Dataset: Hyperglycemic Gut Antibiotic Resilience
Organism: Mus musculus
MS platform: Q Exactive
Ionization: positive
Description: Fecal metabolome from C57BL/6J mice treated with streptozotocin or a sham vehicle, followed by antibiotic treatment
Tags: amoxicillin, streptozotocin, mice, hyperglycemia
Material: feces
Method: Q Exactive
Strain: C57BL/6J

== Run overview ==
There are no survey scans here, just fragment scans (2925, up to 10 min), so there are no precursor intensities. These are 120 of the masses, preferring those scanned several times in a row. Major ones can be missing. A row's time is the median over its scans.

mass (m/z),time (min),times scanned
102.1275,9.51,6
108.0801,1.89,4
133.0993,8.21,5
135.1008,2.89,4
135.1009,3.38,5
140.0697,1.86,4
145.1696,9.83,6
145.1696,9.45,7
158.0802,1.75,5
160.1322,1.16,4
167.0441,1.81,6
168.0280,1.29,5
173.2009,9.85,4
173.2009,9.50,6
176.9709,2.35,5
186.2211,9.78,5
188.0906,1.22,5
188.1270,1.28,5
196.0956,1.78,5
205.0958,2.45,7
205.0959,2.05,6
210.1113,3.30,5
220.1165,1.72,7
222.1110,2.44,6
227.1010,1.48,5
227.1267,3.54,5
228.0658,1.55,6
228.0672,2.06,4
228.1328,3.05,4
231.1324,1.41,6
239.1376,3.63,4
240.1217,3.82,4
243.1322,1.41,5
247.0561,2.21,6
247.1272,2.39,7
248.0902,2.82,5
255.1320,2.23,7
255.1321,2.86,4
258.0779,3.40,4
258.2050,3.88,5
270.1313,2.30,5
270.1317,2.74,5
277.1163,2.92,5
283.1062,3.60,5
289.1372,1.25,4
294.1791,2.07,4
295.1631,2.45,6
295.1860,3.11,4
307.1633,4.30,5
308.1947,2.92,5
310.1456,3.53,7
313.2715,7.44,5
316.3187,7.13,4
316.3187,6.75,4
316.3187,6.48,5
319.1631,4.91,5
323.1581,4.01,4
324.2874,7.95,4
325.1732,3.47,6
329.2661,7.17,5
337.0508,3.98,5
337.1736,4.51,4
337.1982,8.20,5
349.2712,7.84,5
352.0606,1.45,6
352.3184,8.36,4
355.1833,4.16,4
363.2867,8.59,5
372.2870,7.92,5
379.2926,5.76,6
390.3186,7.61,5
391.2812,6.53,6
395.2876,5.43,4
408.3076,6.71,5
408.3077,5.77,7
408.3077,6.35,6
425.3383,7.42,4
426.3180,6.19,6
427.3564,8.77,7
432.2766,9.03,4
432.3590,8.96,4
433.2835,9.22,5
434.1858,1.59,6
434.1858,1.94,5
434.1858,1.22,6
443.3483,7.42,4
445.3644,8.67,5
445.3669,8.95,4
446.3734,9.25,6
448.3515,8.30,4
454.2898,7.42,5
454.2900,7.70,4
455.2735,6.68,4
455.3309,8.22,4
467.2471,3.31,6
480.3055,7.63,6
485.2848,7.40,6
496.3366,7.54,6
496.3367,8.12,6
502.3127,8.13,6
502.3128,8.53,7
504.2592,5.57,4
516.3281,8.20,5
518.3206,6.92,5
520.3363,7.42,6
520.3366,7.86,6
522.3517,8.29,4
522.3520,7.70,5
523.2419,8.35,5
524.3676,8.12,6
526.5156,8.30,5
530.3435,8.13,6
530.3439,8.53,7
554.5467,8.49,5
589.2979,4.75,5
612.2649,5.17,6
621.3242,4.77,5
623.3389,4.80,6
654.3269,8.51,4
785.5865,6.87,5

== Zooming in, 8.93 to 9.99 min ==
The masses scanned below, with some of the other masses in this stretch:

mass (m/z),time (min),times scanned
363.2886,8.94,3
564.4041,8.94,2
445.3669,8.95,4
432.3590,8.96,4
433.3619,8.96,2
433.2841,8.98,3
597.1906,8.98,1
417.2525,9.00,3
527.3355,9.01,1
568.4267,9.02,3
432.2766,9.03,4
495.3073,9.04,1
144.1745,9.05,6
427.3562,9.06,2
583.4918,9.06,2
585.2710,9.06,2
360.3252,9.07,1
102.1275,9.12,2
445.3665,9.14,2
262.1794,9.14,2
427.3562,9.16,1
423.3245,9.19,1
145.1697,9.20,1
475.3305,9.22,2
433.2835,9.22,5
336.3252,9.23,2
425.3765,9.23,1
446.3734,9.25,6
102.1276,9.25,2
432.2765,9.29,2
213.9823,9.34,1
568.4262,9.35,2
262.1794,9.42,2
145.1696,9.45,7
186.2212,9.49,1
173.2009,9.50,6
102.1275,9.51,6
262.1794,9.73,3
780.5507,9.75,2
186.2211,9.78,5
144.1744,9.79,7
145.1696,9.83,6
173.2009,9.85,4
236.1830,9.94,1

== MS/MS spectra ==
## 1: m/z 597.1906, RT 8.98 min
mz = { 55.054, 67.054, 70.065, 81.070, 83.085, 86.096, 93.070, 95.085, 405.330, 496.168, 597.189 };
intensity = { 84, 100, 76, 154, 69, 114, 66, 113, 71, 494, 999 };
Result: Small ions: 95.085 C7H11+, 93.070 C7H9+, 86.096 C5H12N+, 83.085 C6H11+, 81.070 C6H9+, 70.065 C4H8N+, 67.054 C5H7+, 55.054 C4H7+. Commonly read as 86.096 (leucine or isoleucine immonium), 70.065 (proline immonium), though other structures fit. No confident formula. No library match.

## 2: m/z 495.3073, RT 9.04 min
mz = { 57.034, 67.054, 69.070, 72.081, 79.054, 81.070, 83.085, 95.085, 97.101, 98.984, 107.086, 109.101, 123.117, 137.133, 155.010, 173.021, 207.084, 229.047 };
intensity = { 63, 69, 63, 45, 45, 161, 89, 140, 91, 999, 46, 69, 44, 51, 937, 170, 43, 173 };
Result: Likely formula C24H47O8P ([M+H]+, ion C24H48O8P+). Estimated probability 0.99. Likely class: Glycerophospholipids.
Peak formulas, by exact mass:
- m/z 155.010 C3H8O5P+
- m/z 123.117 C9H15+
- m/z 109.101 C8H13+
- m/z 107.086 C8H11+
- m/z 98.984 H4O4P+
- m/z 97.101 C7H13+
- m/z 95.085 C7H11+
- m/z 83.085 C6H11+
- m/z 81.070 C6H9+
- m/z 79.054 C6H7+
- m/z 69.070 C5H9+
- m/z 67.054 C5H7+
- m/z 57.034 C3H5O+

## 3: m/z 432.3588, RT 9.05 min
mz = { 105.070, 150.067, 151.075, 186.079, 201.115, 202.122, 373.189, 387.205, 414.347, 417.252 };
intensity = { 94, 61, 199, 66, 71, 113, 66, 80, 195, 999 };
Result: Neutral losses: H2O to 414.347. Small ions: 151.075 C9H11O2+, 105.070 C8H9+. No confident formula. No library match.

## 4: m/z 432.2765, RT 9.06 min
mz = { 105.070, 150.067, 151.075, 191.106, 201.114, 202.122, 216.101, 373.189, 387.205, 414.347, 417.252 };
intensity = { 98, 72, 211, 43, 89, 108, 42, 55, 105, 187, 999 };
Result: Ion formula probably C18H42NO10+. The call may need more than this one scan. Some main peaks are unassigned, so the spectrum may be mixed.

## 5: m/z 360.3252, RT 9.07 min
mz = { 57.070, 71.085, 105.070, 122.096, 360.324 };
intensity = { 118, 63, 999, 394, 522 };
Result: Ion formula probably C24H42NO+. Estimated probability 0.80.
Peak formulas, by exact mass:
- m/z 360.324 C24H42NO+ (precursor)
- m/z 122.096 C8H12N+
- m/z 105.070 C8H9+
- m/z 71.085 C5H11+
- m/z 57.070 C4H9+

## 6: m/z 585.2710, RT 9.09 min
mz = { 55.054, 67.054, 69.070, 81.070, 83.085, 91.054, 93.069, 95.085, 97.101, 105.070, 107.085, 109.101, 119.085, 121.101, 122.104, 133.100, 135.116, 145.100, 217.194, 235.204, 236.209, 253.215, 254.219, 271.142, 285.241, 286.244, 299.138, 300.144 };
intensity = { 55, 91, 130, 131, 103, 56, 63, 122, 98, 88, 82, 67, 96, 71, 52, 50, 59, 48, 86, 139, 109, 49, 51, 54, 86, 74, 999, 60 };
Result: Small ions: 135.116 C10H15+, 121.101 C9H13+, 119.085 C9H11+, 109.101 C8H13+, 107.085 C8H11+, 105.070 C8H9+, 97.101 C7H13+, 95.085 C7H11+, 93.069 C7H9+, 91.054 C7H7+, 83.085 C6H11+, 81.070 C6H9+, 69.070 C5H9+, 67.054 C5H7+, 55.054 C4H7+. Candidate ion formulas, none certain: C38H37N2O4+, score 0.22. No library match.

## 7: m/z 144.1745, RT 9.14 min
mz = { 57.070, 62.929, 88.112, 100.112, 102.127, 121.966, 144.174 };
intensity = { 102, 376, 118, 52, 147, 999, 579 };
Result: Ion formula probably C9H22N+. Some main peaks are unassigned, so the spectrum may be mixed.

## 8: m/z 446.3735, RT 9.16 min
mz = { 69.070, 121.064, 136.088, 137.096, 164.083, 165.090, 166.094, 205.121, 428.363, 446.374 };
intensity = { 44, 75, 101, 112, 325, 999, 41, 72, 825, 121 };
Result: Neutral losses: H2O to 428.363. Small ions: 165.090 C10H13O2+, 121.064 C8H9O+. No confident formula. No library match.

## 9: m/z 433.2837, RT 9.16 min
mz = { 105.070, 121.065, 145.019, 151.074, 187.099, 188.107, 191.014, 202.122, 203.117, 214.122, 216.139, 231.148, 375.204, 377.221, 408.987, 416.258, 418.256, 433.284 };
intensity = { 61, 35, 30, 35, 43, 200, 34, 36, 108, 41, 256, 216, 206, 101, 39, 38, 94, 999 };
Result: The ion is C28H37N2O2+. A better scan would help confirm this. Estimated probability 0.94.
Peak formulas, by exact mass:
- m/z 433.284 C28H37N2O2+ (precursor)
- m/z 418.256 C27H34N2O2+•
- m/z 377.221 C24H29N2O2+
- m/z 375.204 C24H27N2O2+
- m/z 231.148 C14H19N2O+
- m/z 214.122 C14H16NO+
- m/z 203.117 C12H15N2O+
- m/z 151.074 C9H11O2+
- m/z 121.065 C8H9O+
- m/z 105.070 C8H9+

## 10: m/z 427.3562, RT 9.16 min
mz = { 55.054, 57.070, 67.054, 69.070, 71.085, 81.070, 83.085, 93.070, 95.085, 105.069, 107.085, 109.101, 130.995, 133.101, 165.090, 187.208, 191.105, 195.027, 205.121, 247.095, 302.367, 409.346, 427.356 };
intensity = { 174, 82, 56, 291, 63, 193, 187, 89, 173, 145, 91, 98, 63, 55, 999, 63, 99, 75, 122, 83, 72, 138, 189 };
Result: Likely formula C29H46O2 ([M+H]+, ion C29H47O2+). Estimated probability 0.82. Likely class: Prenol lipids.
Peak formulas, by exact mass:
- m/z 427.356 C29H47O2+ (precursor)
- m/z 205.121 C13H17O2+
- m/z 191.105 C12H15O2+
- m/z 165.090 C10H13O2+
- m/z 133.101 C10H13+
- m/z 109.101 C8H13+
- m/z 107.085 C8H11+
- m/z 105.069 C8H9+
- m/z 95.085 C7H11+
- m/z 93.070 C7H9+
- m/z 83.085 C6H11+
- m/z 81.070 C6H9+
- m/z 71.085 C5H11+
- m/z 69.070 C5H9+
- m/z 67.054 C5H7+
- m/z 57.070 C4H9+
- m/z 55.054 C4H7+
Candidates for C29H46O2 [M+H]+, with the chance of each:
- CC(C)=CCCC(C)=CCCC(C)CCCC1(C)CCc2c(C)c(O)c(C)c(C)c2O1 0.49
- other 0.51

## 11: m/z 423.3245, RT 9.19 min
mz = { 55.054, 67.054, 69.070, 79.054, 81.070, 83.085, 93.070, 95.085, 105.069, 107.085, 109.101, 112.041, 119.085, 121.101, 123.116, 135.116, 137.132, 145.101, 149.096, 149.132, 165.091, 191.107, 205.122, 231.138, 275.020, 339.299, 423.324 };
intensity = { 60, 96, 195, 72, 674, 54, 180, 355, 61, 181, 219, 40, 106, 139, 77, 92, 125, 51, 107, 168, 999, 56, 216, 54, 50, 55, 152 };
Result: Ion formula probably C29H43O2+. A better scan would help confirm this. Estimated probability 0.72.
Peak formulas, by exact mass:
- m/z 423.324 C29H43O2+ (precursor)
- m/z 165.091 C10H13O2+
- m/z 149.132 C11H17+
- m/z 149.096 C10H13O+
- m/z 145.101 C11H13+
- m/z 137.132 C10H17+
- m/z 135.116 C10H15+
- m/z 123.116 C9H15+
- m/z 121.101 C9H13+
- m/z 119.085 C9H11+
- m/z 109.101 C8H13+
- m/z 107.085 C8H11+
- m/z 105.069 C8H9+
- m/z 95.085 C7H11+
- m/z 93.070 C7H9+
- m/z 83.085 C6H11+
- m/z 81.070 C6H9+
- m/z 79.054 C6H7+
- m/z 69.070 C5H9+
- m/z 67.054 C5H7+
- m/z 55.054 C4H7+
Candidates, with the chance of each:
- CC(C)=CCCC(C)=CC=CC(C)=CCCC1(C)CCc2c(C)c(O)c(C)c(C)c2O1 as [M+H]+ 0.14
- Vatiquinone, CC(C)=CCCC(C)=CCCC(C)=CCCC(C)(O)CCC1=C(C)C(=O)C(C)=C(C)C1=O as [M+H-H2O]+ 0.13
- other 0.73

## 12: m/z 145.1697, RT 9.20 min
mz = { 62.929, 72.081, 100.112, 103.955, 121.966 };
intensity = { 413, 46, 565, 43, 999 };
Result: Likely formula C8H20N2 ([M+H]+, ion C8H21N2+). Some main peaks are unassigned, so the spectrum may be mixed.

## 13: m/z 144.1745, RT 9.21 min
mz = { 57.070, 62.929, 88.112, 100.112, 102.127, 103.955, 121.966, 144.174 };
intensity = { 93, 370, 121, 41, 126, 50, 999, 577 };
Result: Ion formula probably C9H22N+. Some main peaks are unassigned, so the spectrum may be mixed.

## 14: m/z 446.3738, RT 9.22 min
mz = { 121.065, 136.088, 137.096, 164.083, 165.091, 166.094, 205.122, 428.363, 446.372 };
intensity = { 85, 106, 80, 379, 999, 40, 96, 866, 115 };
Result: Neutral losses: H2O to 428.363. Small ions: 137.096 C9H13O+, 121.065 C8H9O+. No confident formula. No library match.

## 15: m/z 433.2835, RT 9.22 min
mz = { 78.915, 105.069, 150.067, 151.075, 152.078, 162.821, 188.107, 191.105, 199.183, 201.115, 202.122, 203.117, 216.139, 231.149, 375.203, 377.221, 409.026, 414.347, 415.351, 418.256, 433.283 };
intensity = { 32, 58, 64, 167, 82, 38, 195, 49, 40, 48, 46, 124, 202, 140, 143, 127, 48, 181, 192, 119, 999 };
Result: Ion formula probably C28H37N2O2+. A better scan would help confirm this.

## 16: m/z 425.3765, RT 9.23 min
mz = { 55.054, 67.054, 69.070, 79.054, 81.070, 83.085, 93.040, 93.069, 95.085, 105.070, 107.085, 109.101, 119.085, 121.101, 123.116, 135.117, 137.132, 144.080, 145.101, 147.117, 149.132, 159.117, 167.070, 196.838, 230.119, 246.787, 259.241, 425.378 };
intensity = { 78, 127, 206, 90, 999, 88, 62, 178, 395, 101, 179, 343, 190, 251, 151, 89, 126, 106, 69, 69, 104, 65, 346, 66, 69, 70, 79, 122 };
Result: The ion is C30H49O+. A better scan would help confirm this. Estimated probability 0.97.
Peak formulas, by exact mass:
- m/z 425.378 C30H49O+ (precursor)
- m/z 259.241 C19H31+
- m/z 149.132 C11H17+
- m/z 147.117 C11H15+
- m/z 145.101 C11H13+
- m/z 137.132 C10H17+
- m/z 135.117 C10H15+
- m/z 123.116 C9H15+
- m/z 121.101 C9H13+
- m/z 119.085 C9H11+
- m/z 109.101 C8H13+
- m/z 107.085 C8H11+
- m/z 105.070 C8H9+
- m/z 95.085 C7H11+
- m/z 93.069 C7H9+
- m/z 83.085 C6H11+
- m/z 81.070 C6H9+
- m/z 79.054 C6H7+
- m/z 69.070 C5H9+
- m/z 67.054 C5H7+
- m/z 55.054 C4H7+

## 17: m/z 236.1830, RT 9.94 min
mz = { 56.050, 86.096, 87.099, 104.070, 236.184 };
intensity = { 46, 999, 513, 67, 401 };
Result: No confident formula. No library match.

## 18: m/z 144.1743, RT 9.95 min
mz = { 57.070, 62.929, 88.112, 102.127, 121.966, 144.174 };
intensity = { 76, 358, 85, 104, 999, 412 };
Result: Ion formula probably C9H22N+. Some main peaks are unassigned, so the spectrum may be mixed.

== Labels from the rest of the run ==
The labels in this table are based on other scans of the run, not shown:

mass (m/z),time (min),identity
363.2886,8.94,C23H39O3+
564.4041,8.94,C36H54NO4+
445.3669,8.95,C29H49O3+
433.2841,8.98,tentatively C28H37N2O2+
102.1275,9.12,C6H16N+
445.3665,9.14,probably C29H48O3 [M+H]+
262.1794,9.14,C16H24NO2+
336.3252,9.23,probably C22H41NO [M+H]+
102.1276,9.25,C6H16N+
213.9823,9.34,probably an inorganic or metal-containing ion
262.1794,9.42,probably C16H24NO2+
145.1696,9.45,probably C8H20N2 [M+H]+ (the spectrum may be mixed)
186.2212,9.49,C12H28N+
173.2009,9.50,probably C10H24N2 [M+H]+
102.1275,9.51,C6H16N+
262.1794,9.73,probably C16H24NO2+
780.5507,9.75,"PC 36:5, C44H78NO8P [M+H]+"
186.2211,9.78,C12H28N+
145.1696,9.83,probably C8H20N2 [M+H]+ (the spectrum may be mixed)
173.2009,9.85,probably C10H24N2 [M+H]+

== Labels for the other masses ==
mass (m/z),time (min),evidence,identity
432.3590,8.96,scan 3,no label
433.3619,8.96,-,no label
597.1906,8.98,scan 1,no label
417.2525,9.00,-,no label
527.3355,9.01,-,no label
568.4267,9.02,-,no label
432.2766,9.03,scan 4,tentatively C18H42NO10+ (the spectrum may be mixed)
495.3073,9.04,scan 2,probably C24H47O8P [M+H]+
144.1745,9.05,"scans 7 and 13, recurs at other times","tentatively C9H22N+ (the spectrum may be mixed) (perhaps background, or a peak's tail)"
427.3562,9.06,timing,probably [M+H-H2O]+ of the molecule that gives 445.3665 (C29H48O3)
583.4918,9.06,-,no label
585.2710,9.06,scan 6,no label
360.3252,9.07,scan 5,tentatively C24H42NO+
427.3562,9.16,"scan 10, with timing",probably [M+H-H2O]+ of the molecule that gives 445.3665 (C29H48O3)
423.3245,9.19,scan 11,tentatively C29H43O2+
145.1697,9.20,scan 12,probably C8H20N2 [M+H]+ (the spectrum may be mixed)
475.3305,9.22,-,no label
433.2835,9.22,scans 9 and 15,probably C28H37N2O2+
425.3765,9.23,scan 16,probably C30H49O+
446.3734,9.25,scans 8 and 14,no label
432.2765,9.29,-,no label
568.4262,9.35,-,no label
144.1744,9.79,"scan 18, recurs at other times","tentatively C9H22N+ (the spectrum may be mixed) (perhaps background, or a peak's tail)"
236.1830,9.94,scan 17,no label

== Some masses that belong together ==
- At 9.14 min, 3 masses probably come from one molecule, C29H48O3: 445.3665 [M+H]+, 427.3562 [M+H-H2O]+ and 427.3562 [M+H-H2O]+.